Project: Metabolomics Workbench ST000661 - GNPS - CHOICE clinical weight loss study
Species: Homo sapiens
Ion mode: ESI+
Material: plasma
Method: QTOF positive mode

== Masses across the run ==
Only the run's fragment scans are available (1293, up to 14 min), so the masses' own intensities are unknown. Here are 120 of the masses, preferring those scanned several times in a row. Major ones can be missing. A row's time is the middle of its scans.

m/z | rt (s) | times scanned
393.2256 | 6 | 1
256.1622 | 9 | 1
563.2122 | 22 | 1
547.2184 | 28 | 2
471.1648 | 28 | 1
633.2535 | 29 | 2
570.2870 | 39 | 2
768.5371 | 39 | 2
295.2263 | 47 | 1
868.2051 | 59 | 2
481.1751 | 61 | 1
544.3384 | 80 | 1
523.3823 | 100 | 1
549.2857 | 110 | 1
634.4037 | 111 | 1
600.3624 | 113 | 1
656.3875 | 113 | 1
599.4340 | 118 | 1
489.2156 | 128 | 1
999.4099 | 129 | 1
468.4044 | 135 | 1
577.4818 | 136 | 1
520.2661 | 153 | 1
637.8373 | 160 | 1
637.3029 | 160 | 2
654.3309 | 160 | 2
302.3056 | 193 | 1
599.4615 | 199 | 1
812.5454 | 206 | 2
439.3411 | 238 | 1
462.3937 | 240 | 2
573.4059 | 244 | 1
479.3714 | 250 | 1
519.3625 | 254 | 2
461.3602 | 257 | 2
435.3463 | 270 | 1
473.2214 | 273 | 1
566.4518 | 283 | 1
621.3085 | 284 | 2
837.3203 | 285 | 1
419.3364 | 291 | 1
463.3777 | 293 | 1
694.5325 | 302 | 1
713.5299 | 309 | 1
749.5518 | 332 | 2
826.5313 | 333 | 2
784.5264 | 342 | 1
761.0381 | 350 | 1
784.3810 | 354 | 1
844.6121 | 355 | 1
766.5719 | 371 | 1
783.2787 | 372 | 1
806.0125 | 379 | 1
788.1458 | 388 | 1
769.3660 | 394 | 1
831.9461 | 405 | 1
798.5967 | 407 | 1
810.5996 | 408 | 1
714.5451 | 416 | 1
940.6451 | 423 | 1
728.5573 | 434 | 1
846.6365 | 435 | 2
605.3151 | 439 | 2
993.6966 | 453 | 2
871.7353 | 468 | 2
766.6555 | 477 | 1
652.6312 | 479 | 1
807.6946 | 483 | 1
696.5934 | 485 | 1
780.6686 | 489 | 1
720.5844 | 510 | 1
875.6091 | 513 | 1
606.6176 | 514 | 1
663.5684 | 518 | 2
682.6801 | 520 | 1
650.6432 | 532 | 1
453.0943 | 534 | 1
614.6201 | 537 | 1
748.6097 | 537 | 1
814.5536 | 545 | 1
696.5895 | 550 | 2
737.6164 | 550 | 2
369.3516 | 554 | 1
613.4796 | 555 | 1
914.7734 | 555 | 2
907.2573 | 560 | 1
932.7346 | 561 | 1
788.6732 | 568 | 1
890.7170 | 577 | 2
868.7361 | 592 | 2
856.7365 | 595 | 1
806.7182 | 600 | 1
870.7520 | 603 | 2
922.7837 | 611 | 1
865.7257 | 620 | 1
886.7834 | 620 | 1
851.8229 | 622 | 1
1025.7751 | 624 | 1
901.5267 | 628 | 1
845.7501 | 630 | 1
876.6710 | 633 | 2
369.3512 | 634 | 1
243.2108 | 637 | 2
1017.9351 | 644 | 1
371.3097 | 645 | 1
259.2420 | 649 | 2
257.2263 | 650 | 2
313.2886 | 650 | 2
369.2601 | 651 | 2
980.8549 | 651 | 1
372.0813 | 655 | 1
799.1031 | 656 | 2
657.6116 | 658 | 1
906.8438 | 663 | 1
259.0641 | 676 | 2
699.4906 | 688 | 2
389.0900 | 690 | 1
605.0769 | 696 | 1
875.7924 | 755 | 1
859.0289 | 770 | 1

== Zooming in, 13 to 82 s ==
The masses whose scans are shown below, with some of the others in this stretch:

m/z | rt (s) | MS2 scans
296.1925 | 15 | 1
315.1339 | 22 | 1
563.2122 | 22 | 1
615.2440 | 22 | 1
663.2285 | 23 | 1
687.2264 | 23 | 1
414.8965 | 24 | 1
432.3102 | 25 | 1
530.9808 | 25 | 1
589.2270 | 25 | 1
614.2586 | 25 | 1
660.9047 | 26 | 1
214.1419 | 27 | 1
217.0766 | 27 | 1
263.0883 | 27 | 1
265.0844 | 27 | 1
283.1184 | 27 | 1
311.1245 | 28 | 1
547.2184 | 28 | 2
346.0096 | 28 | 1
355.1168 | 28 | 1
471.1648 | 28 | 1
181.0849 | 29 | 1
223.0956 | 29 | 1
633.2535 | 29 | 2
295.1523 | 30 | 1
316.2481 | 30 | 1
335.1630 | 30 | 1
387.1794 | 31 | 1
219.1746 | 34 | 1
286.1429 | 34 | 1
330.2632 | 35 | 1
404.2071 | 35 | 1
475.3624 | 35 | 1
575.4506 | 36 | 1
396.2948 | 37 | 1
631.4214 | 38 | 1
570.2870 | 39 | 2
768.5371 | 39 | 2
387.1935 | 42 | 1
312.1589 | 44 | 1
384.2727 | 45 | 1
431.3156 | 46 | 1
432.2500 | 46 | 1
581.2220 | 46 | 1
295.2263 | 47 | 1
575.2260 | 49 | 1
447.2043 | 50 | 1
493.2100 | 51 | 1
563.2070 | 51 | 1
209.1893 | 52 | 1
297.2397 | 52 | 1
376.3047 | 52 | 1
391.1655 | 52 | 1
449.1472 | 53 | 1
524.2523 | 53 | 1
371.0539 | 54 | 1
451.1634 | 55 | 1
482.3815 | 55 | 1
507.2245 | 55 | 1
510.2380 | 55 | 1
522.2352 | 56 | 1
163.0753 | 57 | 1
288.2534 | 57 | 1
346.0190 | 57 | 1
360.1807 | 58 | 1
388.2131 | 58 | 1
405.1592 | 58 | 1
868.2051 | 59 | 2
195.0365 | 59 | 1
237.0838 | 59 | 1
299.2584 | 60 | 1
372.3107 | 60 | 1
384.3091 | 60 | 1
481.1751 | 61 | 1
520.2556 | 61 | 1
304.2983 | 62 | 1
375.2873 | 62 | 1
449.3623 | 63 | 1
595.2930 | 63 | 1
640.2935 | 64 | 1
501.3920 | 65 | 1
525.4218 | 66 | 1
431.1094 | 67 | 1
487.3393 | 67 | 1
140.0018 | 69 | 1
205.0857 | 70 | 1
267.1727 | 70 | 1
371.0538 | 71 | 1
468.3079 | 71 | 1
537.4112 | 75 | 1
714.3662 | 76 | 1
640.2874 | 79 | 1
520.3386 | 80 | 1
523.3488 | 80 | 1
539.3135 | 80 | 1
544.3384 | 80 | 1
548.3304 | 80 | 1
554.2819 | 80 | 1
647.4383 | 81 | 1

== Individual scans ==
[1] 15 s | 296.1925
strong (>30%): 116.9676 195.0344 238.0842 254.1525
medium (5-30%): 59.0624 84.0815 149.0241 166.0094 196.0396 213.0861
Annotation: Low-mass fragments fit 84.0815 C5H10N+. No confident formula. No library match.

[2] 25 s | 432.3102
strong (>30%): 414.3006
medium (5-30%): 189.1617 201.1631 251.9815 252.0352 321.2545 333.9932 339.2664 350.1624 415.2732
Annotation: Peaks explained: 414.3006 C26H40NO3+, 339.2664 C24H35O+, 201.1631 C15H21+. Ion formula C26H42NO4+; adduct and structure open.

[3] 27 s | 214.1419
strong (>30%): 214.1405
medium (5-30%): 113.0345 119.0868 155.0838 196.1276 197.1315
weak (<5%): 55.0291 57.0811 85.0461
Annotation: No confident formula. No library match.

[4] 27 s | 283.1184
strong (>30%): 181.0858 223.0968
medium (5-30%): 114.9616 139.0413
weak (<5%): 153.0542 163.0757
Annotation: Mass differences fit C2H4O2 to 223.0968. Tentative formulas, best first: C14H19O6+ 0.21. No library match.

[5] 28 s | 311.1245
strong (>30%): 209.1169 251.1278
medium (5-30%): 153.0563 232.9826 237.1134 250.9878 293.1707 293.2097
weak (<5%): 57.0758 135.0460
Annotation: Ion formula probably C14H19N2O6+. This spectrum alone may not be enough to confirm it.
Chance of each structure for C14H18N2O6 [M+H]+:
  Glutamyltyrosine, NC(CCC(=O)NC(Cc1ccc(O)cc1)C(=O)O)C(=O)O 0.09
  NC(=O)CCC(NC(Cc1ccc(O)cc1)C(=O)O)C(=O)O 0.05
  something else 0.86

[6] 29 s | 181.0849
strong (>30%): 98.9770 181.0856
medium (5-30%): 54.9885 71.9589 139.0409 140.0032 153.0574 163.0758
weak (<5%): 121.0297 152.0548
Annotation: Ion formula probably C10H13O3+. May be an in-source fragment. Much of the strong signal is not assigned to this ion.

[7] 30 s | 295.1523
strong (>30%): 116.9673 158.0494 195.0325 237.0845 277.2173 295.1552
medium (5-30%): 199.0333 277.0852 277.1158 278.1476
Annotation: Ion formula probably C16H23O5+. This spectrum alone may not be enough to confirm it. Much of the strong signal is not assigned to this ion.

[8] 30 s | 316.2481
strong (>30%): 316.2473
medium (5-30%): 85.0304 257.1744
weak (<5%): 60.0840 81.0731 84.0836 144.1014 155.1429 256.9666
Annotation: Losses: C3H9N (trimethylamine) to 257.1744. Lipid CAR 10:0 (C17H33NO4, [M+H]+), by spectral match. Class: acylcarnitine.

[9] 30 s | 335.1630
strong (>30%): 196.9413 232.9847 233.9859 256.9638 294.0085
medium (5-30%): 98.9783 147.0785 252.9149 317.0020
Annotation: Ion formula probably C22H23O3+. Another ion of the same compound would help confirm this.

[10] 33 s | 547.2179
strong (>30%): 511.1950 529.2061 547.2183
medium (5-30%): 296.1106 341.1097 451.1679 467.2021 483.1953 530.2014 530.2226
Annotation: C29H31N4O7+; most likely C29H30N4O7 as [M+H]+. No structure assigned. A better scan would help confirm this.

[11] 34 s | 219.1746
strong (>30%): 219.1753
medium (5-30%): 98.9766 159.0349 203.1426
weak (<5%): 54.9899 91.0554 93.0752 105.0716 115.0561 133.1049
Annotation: Ion formula probably C15H23O+. This spectrum alone may not be enough to confirm it.

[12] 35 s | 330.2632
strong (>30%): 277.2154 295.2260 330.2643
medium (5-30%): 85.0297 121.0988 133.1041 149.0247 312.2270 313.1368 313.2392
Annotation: Ion formula C18H36NO4+; adduct and structure open.

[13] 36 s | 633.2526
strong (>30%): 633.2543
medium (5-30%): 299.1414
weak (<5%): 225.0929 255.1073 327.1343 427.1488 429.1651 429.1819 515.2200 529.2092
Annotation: Ion formula probably C33H37N4O9+.

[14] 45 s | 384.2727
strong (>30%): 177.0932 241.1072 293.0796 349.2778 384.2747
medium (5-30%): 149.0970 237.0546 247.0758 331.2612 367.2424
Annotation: Low-mass fragments fit 149.0970 C10H13O+. No confident formula. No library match.

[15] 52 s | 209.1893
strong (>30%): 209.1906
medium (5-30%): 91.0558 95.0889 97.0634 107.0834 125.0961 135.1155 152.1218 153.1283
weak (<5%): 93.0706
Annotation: Mass differences fit C4H8 to 153.1283. Ion formula C14H25O+; adduct and structure open. A better scan would help confirm this.

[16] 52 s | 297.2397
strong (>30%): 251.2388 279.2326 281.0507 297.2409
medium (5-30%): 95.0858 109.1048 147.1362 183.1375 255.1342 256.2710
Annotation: Low-mass fragments fit 95.0858 C7H11+. No confident formula. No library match.

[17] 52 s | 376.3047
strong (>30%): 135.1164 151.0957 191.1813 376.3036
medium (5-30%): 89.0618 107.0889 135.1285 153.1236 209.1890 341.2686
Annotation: Mass differences fit H2O + NH3 to 341.2686. Ion formula probably C20H42NO5+. A better scan would help confirm this.

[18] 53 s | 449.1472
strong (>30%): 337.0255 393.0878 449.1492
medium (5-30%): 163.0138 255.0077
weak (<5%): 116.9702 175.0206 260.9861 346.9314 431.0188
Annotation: Tentative formulas, best first: C20H25N4O6S+ 0.28. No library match.

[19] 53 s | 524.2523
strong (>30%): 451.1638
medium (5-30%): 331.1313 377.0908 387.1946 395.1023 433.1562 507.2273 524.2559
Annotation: No confident formula. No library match.

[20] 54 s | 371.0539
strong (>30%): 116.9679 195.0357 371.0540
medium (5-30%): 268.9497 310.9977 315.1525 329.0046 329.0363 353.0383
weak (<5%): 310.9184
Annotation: Reads as metal adduct ion.

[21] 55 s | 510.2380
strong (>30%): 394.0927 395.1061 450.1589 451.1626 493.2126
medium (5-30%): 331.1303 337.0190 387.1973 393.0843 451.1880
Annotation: Mass differences fit NH3 to 493.2126. C22H42NO8P2+; most likely C22H38O8P2 as [M+NH4]+. No structure assigned. A better scan would help confirm this.

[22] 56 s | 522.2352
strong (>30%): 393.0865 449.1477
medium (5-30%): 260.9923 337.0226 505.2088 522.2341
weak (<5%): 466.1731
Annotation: Tentative formulas, best first: C23H40NO10S+ 0.88. The first would be C23H36O10S as [M+NH4]+. Assuming C23H40NO10S+: fragments: 449.1477 C19H29O10S+, 393.0865 C15H21O10S+. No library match.

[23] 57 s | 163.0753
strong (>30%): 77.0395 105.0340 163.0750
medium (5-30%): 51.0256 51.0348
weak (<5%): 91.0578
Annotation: Fragments: 105.0340 C7H5O+, 77.0395 C6H5+. Ion formula C10H11O2+; adduct and structure open.
Chance of each structure:
  Allyl benzoate, C=CCOC(=O)c1ccccc1 as [M+H]+ 0.32
  Benzoylacetone, CC(=O)CC(=O)c1ccccc1 as [M+H]+ 0.07
  cyclopropyl benzoate, O=C(OC1CC1)c1ccccc1 as [M+H]+ 0.04
  3-hydroxypropyl benzoate, O=C(OCCCO)c1ccccc1 as [M+H-H2O]+ 0.03
  2-hydroxypropyl benzoate, CC(O)COC(=O)c1ccccc1 as [M+H-H2O]+ 0.03
  something else 0.51

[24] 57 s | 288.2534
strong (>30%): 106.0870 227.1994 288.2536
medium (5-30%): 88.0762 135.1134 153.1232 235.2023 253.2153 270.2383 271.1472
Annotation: [M+H]+ of C16H33NO3; probably Lauryl diethanolamide, CCCCCCCCCCCC(=O)N(CCO)CCO or a near isomer. Likely class: Fatty Acyls.

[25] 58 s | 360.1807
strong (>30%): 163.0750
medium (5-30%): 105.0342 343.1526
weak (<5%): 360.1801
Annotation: Assigned ions: 163.0750 C10H11O2+, 105.0342 C7H5O+. [M+NH4]+ of C20H22O5; a weak lead is Di(propylene glycol) dibenzoate, CC(COCC(C)OC(=O)c1ccccc1)OC(=O)c1ccccc1 or something close to it.
Chance of each structure for C20H22O5 [M+NH4]+:
  Di(propylene glycol) dibenzoate, CC(COCC(C)OC(=O)c1ccccc1)OC(=O)c1ccccc1 0.40
  3-(3-benzoyloxypropoxy)propyl benzoate, O=C(OCCCOCCCOC(=O)c1ccccc1)c1ccccc1 0.08
  2-(2-benzoyloxypropoxy)propyl benzoate, CC(COC(=O)c1ccccc1)OCC(C)OC(=O)c1ccccc1 0.04
  2-(1-benzoyloxypropan-2-yloxy)propyl benzoate, CC(COC(=O)c1ccccc1)OC(C)COC(=O)c1ccccc1 0.03
  something else 0.45

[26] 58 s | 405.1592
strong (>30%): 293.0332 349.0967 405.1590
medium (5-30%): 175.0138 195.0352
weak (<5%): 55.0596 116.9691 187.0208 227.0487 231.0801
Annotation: Mass differences fit C4H8 to 349.0967. Tentative formulas, best first: C19H25N4O4S+ 0.19. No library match.

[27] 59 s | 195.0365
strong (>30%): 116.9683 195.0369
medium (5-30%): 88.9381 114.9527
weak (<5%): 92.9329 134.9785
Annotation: Reads as inorganic or metal-containing ion.

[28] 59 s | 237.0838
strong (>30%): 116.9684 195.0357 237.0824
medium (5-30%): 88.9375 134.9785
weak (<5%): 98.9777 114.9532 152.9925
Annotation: Reads as inorganic or metal-containing ion.

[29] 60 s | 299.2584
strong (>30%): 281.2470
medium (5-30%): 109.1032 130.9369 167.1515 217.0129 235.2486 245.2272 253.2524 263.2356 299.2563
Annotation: C18H35O3+; most likely C18H34O3 as [M+H]+. No structure assigned. Likely class: Fatty Acyls.
Chance of each structure for C18H34O3 [M+H]+:
  10-Oxooctadecanoic acid, CCCCCCCCC(=O)CCCCCCCCC(=O)O 0.16
  FA 18:1+1O, CCCCCCCCC1OC1CCCCCCCC(=O)O 0.07
  9-Oxooctadecanoic acid, CCCCCCCCCC(=O)CCCCCCCC(=O)O 0.04
  8-oxo-octadecanoic acid, CCCCCCCCCCC(=O)CCCCCCC(=O)O 0.04
  something else 0.69

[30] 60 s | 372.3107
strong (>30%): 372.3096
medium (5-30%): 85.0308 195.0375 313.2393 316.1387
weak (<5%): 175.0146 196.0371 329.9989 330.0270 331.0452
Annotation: Mass differences fit C3H9N to 313.2393. Ion formula C21H42NO4+; adduct and structure open.

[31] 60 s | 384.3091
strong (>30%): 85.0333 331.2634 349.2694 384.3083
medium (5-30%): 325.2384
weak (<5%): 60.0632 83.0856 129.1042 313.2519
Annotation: Ion formula probably C22H42NO4+. A better scan would help confirm this.

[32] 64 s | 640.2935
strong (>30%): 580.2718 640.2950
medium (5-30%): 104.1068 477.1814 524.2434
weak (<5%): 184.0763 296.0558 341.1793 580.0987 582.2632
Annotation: Mass differences fit C2H4O2 to 580.2718. Low-mass fragments fit 104.1068 C5H14NO+. Commonly read as 104.1068 (choline), though other structures fit. No confident formula. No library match.

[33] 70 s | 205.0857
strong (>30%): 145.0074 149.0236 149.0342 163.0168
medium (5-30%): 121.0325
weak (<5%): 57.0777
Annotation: Mass differences fit C4H8 to 149.0236. Ion formula C12H13O3+; adduct and structure open. Much of the strong signal is not assigned to this ion.

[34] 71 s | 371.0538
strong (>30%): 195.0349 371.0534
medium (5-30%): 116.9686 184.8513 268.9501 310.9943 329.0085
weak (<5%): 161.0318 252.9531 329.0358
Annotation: Reads as metal adduct ion.

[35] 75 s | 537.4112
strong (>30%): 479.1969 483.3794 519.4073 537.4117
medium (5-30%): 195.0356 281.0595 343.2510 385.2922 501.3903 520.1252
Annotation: Mass differences fit 2 H2O to 501.3903, 3 H2O to 483.3794. No confident formula. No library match.

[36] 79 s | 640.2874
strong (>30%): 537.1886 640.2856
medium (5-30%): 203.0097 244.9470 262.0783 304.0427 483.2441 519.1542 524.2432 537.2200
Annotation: Tentative formulas, best first: C31H47NO11P+ 0.10. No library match.

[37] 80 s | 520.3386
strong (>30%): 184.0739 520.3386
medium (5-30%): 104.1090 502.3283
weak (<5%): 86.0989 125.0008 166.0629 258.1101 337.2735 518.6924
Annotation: Assigned ions: 502.3283 C26H49NO6P+, 337.2735 C21H37O3+, 184.0739 C5H15NO4P+. Ion formula C26H51NO7P+; adduct and structure open. Likely class: Glycerophospholipids.

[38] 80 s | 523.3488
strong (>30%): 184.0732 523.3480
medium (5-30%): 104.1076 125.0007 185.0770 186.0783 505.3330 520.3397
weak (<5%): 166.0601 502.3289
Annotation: Tentatively the lipid LPC 17:2 (C25H48NO7P, [M+NH4]+).

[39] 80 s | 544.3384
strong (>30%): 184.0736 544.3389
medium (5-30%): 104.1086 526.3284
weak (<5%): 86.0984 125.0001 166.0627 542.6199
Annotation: C28H51NO7P+; most likely C28H50NO7P as [M+H]+. No structure assigned. Likely class: Glycerophospholipids.

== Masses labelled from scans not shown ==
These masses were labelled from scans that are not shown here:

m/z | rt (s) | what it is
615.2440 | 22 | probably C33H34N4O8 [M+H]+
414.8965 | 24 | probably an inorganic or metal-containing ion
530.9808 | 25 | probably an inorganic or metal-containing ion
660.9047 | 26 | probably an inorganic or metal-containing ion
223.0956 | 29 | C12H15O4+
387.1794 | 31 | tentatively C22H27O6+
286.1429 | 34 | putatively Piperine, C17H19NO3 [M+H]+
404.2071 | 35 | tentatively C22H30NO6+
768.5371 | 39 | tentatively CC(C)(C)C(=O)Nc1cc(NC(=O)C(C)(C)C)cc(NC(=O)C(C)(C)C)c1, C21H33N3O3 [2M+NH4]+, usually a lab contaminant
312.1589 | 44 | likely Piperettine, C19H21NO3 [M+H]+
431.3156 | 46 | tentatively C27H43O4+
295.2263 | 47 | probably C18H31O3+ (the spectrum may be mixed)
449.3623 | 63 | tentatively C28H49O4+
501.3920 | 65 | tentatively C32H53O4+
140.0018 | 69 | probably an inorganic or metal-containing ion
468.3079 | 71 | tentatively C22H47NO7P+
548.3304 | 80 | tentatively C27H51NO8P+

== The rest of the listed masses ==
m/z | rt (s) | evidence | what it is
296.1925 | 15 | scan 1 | not assigned
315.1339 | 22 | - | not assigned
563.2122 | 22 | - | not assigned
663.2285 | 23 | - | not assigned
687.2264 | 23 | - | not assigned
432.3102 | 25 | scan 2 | C26H42NO4+
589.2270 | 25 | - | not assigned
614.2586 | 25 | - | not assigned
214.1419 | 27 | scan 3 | not assigned
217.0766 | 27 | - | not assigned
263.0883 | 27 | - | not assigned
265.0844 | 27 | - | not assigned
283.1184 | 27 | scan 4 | not assigned
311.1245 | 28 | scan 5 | tentatively C14H19N2O6+
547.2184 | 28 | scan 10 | probably C29H30N4O7 [M+H]+
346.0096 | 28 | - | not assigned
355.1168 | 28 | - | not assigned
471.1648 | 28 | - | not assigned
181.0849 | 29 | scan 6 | tentatively C10H13O3+ (the spectrum may be mixed)
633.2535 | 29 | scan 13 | tentatively C33H37N4O9+
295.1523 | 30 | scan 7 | tentatively C16H23O5+ (the spectrum may be mixed)
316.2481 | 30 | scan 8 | putatively CAR 10:0, C17H33NO4 [M+H]+
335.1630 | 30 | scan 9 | tentatively C22H23O3+
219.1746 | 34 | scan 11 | tentatively C15H23O+
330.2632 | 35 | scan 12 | C18H36NO4+
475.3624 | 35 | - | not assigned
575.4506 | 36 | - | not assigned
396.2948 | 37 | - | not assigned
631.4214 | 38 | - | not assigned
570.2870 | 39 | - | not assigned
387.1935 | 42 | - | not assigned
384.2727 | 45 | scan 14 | not assigned
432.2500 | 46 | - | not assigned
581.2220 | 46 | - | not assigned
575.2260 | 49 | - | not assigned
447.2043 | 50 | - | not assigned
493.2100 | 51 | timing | probably [M+H]+ of the molecule that gives 510.2380 (C22H38O8P2)
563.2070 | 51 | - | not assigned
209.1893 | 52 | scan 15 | probably C14H25O+
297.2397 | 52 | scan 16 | not assigned
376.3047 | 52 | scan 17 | tentatively C20H42NO5+
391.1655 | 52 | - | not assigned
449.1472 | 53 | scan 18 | not assigned
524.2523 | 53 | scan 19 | not assigned
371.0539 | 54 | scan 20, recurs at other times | probably a metal adduct ion (perhaps background, or a peak's tail)
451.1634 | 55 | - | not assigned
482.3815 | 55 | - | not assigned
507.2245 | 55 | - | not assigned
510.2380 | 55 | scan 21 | probably C22H38O8P2 [M+NH4]+
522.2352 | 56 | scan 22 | not assigned
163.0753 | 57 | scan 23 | C10H11O2+
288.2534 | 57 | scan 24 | likely Lauryl diethanolamide or an isomer, C16H33NO3 [M+H]+, usually a lab contaminant
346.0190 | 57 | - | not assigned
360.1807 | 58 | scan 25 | tentatively Di(propylene glycol) dibenzoate or an isomer, C20H22O5 [M+NH4]+, usually a lab contaminant
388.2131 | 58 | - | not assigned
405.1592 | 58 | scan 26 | not assigned
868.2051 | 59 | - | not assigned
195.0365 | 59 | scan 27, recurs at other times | probably an inorganic or metal-containing ion (perhaps background, or a peak's tail)
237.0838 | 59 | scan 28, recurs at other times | probably an inorganic or metal-containing ion (perhaps background, or a peak's tail)
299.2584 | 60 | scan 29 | probably C18H34O3 [M+H]+
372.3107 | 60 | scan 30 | probably C21H42NO4+
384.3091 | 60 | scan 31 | tentatively C22H42NO4+
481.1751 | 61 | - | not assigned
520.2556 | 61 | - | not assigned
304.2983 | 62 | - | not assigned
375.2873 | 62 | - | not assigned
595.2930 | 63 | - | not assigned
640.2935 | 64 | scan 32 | not assigned
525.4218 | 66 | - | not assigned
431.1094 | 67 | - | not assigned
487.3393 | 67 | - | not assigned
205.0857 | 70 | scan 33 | probably C12H13O3+ (the spectrum may be mixed)
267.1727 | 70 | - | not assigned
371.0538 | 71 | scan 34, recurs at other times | probably a metal adduct ion (perhaps background, or a peak's tail)
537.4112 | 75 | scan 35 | not assigned
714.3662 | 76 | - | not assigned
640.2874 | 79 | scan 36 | not assigned
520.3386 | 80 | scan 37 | C26H51NO7P+
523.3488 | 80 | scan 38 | tentatively LPC 17:2, C25H48NO7P [M+NH4]+
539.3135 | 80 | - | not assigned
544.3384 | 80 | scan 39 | probably C28H50NO7P [M+H]+
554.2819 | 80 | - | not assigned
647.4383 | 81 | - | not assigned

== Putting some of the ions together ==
- At 55 s, 2 masses probably come from one molecule, C22H38O8P2: 510.2380 [M+NH4]+ and 493.2100 [M+H]+.